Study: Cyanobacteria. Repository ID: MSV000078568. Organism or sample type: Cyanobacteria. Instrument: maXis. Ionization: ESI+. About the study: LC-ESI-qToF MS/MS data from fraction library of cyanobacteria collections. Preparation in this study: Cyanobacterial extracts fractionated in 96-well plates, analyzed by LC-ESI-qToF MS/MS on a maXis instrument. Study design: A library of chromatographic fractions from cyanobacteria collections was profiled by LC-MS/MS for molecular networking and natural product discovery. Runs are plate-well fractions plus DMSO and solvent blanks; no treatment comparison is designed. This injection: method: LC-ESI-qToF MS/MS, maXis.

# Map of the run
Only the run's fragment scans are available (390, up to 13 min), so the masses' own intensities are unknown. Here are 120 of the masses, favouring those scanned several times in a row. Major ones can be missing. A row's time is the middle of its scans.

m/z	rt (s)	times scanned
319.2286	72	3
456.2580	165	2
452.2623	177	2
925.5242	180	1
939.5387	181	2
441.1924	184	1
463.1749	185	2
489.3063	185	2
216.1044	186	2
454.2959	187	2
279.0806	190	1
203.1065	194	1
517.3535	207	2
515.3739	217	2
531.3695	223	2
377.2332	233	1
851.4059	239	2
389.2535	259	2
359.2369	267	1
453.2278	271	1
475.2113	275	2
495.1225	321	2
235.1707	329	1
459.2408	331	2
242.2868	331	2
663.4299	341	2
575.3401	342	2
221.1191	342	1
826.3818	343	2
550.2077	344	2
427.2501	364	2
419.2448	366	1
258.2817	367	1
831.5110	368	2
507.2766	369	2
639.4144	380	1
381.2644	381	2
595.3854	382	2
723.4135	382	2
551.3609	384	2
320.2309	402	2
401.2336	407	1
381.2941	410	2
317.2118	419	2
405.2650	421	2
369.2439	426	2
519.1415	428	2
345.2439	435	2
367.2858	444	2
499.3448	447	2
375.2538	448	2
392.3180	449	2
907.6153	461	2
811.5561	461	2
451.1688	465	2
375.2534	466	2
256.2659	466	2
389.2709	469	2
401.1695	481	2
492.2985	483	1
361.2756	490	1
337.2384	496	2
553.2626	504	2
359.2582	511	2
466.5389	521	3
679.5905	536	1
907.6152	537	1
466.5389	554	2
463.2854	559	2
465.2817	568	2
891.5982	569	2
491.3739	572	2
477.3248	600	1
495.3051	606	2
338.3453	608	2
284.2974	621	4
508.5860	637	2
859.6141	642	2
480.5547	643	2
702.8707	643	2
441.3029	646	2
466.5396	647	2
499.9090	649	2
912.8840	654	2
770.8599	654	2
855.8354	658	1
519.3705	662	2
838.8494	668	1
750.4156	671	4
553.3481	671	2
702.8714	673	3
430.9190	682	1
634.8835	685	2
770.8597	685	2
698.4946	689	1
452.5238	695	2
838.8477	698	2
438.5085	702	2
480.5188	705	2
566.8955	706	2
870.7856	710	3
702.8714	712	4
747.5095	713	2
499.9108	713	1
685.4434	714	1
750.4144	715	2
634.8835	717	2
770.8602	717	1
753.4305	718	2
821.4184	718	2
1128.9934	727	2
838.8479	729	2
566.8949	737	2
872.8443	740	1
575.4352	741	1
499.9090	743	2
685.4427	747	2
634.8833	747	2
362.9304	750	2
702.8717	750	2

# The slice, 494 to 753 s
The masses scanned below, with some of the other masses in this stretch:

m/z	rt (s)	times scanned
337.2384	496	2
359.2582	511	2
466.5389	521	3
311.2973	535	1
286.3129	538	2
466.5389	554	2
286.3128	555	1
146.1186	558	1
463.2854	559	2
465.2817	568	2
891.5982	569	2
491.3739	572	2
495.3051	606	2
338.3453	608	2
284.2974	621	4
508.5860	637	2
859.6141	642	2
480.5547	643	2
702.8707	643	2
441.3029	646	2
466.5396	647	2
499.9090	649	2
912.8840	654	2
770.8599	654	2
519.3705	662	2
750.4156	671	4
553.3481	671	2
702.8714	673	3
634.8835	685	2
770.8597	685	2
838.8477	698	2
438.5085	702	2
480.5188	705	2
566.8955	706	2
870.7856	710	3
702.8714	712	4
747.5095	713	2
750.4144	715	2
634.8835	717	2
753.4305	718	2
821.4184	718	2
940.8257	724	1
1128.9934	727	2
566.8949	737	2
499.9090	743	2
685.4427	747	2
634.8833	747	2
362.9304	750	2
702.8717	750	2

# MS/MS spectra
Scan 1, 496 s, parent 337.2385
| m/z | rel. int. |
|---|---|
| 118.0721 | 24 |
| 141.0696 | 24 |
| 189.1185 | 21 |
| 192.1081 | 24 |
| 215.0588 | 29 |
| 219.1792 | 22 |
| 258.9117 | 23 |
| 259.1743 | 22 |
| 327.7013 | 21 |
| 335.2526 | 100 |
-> Ion formula probably C18H34NaO4+. Another ion of the same compound would help confirm this.

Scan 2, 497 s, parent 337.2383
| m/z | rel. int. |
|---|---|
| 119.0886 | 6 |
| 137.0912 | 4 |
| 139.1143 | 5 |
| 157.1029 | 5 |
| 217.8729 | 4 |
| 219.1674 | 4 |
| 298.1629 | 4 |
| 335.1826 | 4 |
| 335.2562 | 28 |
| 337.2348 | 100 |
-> Ion formula probably C18H34NaO4+. Another ion of the same compound would help confirm this.

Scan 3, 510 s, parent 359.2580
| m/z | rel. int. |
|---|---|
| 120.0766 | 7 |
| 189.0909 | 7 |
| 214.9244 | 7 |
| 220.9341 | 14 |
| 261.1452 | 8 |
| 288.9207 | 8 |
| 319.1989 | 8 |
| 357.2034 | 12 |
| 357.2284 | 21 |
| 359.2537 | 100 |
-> Ion formula probably C21H36NaO3+. Another ion of the same compound would help confirm this.

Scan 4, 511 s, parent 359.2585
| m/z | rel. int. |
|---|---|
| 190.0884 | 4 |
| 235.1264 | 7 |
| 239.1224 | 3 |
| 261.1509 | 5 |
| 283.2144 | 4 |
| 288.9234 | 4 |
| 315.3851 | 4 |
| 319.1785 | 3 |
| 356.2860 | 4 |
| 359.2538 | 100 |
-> Ion formula probably C21H36NaO3+. Another ion of the same compound would help confirm this.

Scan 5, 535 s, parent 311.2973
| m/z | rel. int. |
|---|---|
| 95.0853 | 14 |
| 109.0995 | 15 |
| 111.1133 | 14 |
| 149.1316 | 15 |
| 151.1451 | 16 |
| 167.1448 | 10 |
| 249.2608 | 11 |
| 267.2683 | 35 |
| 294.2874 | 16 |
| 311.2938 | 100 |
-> Ion formula probably C20H39O2+. This scan alone may not settle the call.

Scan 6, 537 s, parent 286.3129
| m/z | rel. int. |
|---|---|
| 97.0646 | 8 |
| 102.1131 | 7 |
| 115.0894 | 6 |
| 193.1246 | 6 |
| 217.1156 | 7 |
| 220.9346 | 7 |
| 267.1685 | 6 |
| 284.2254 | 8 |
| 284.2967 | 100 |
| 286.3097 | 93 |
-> Ion formula C18H40NO+; adduct and structure open. This scan alone may not settle the call.

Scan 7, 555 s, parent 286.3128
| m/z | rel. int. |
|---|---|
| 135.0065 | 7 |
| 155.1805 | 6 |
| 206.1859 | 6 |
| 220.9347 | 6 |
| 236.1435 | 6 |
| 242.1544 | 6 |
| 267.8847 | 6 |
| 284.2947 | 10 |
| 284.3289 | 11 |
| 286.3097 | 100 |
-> Ion formula C18H40NO+; adduct and structure open. This scan alone may not settle the call.

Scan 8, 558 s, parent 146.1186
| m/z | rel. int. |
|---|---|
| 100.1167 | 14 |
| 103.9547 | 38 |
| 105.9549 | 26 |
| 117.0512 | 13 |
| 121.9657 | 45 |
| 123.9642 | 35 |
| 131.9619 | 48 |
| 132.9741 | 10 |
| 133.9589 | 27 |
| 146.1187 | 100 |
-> Reads as inorganic or metal-containing ion.

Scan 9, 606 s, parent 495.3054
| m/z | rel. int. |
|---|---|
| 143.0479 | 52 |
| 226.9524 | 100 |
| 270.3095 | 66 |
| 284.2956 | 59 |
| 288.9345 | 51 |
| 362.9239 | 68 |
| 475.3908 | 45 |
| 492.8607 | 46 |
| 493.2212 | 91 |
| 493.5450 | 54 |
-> Ion formula probably C29H45NaO3P+. Another ion of the same compound would help confirm this.

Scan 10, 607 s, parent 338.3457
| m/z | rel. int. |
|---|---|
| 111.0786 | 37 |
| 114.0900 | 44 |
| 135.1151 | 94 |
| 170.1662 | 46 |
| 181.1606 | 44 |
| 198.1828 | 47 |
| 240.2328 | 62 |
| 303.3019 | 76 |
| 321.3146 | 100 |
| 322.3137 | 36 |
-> Ion formula probably C22H44NO+. This scan alone may not settle the call.

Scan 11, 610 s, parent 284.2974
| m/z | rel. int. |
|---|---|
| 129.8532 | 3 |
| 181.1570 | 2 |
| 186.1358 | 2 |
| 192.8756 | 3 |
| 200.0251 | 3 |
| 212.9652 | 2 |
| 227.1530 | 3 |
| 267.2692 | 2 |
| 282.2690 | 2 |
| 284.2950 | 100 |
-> Ion formula C18H38NO+; adduct and structure open. This scan alone may not settle the call.

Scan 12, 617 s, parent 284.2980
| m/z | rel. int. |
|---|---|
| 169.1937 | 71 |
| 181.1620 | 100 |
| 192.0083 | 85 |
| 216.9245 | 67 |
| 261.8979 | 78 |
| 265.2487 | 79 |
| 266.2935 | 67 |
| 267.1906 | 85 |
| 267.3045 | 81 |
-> Ion formula probably C18H38NO+. This scan alone may not settle the call.

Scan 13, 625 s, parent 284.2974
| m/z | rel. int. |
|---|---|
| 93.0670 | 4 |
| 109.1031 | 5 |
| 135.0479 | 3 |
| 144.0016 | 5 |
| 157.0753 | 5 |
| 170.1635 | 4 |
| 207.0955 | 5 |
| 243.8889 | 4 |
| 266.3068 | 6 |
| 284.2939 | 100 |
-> Ion formula probably C18H38NO+. This scan alone may not settle the call.

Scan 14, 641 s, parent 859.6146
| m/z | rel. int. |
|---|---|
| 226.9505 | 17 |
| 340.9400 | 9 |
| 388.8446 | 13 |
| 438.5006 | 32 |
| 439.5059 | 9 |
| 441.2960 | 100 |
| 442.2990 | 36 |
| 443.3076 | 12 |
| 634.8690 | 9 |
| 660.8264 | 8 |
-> Ion formula C52H84NaO8+; adduct and structure open. This scan alone may not settle the call. Much of the strong signal is not assigned to this ion.

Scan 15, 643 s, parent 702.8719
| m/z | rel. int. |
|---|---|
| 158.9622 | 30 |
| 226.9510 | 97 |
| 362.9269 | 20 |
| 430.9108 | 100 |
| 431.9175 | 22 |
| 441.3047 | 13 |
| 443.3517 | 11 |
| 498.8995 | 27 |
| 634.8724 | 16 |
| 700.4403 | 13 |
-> Probably not a sample metabolite as such: salt cluster ion, C10H6O16F6Na9+. This scan alone may not settle the call.

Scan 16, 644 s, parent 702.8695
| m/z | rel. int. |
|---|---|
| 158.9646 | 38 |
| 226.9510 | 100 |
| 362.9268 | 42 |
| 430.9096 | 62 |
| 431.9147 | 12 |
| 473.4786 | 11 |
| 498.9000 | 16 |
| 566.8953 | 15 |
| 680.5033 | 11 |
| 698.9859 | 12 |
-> Probably not a sample metabolite as such: salt cluster ion, C10H6O16F6Na9+.

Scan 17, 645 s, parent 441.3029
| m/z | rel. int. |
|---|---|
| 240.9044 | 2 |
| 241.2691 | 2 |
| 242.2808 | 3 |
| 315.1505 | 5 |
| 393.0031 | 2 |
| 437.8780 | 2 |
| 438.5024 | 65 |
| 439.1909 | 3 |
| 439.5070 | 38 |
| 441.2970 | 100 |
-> Ion formula probably C26H42NaO4+. This scan alone may not settle the call.

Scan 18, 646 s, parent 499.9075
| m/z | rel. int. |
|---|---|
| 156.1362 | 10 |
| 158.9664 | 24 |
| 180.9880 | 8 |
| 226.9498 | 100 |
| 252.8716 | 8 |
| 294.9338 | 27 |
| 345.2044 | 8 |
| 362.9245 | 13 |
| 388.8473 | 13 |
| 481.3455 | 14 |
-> Reads as inorganic or metal-containing ion. This scan alone may not settle the call.

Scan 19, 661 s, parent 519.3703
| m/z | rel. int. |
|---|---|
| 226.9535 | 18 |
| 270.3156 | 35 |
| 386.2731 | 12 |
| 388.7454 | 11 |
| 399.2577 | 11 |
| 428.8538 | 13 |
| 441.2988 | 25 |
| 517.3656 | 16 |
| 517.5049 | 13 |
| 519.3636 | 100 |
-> Ion formula probably C29H52NaO6+. This scan alone may not settle the call.

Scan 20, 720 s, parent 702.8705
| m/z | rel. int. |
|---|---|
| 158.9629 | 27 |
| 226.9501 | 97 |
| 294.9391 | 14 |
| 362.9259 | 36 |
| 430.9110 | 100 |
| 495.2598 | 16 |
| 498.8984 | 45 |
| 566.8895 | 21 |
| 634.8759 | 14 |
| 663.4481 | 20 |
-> Probably not a sample metabolite as such: salt cluster ion, C10H6O16F6Na9+. This scan alone may not settle the call.

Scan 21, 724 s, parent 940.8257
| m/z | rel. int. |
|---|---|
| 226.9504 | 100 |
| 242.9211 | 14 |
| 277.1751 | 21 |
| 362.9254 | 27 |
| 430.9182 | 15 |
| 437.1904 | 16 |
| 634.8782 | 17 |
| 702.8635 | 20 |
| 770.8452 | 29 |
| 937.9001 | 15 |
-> Ion formula probably C60H108NO6+. What was isolated is the M+2 isotope of that ion.

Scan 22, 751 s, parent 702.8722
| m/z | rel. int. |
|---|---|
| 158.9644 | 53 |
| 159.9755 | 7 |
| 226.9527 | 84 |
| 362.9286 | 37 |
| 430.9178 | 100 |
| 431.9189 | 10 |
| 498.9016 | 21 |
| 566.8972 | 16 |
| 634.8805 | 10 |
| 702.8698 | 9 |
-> Probably not a sample metabolite as such: salt cluster ion, C10H6O16F6Na9+.

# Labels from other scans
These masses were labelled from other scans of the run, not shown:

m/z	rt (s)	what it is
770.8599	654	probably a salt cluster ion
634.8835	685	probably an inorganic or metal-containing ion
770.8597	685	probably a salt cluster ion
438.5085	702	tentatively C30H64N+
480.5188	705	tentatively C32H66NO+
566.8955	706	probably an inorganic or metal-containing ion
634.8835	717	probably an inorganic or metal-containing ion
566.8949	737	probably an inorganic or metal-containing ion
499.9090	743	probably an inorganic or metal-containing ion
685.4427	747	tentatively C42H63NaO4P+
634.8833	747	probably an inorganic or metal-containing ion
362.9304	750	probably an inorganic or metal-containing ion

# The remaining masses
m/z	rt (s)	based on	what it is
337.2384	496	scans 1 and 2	tentatively C18H34NaO4+
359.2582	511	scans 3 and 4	tentatively C21H36NaO3+
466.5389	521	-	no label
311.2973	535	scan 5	tentatively C20H39O2+
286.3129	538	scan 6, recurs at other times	probably C18H40NO+ (perhaps background, or a peak's tail)
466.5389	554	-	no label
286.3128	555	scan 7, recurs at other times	probably C18H40NO+ (perhaps background, or a peak's tail)
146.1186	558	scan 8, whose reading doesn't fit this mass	no label
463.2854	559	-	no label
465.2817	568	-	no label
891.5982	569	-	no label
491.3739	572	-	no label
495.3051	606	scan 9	tentatively C29H45NaO3P+
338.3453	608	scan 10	tentatively C22H44NO+
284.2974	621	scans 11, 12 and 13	probably C18H38NO+
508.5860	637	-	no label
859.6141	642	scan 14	probably C52H84NaO8+ (the spectrum may be mixed)
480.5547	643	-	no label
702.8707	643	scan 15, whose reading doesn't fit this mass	no label
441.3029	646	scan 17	tentatively C26H42NaO4+
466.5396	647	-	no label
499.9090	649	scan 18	probably an inorganic or metal-containing ion
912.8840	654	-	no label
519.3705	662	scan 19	tentatively C29H52NaO6+
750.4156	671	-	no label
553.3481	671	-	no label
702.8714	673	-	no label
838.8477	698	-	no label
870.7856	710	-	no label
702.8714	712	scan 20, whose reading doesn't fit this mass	no label
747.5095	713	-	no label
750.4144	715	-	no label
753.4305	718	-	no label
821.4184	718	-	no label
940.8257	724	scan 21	perhaps an isotope peak of C60H108NO6+
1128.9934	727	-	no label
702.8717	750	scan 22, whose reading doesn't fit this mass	no label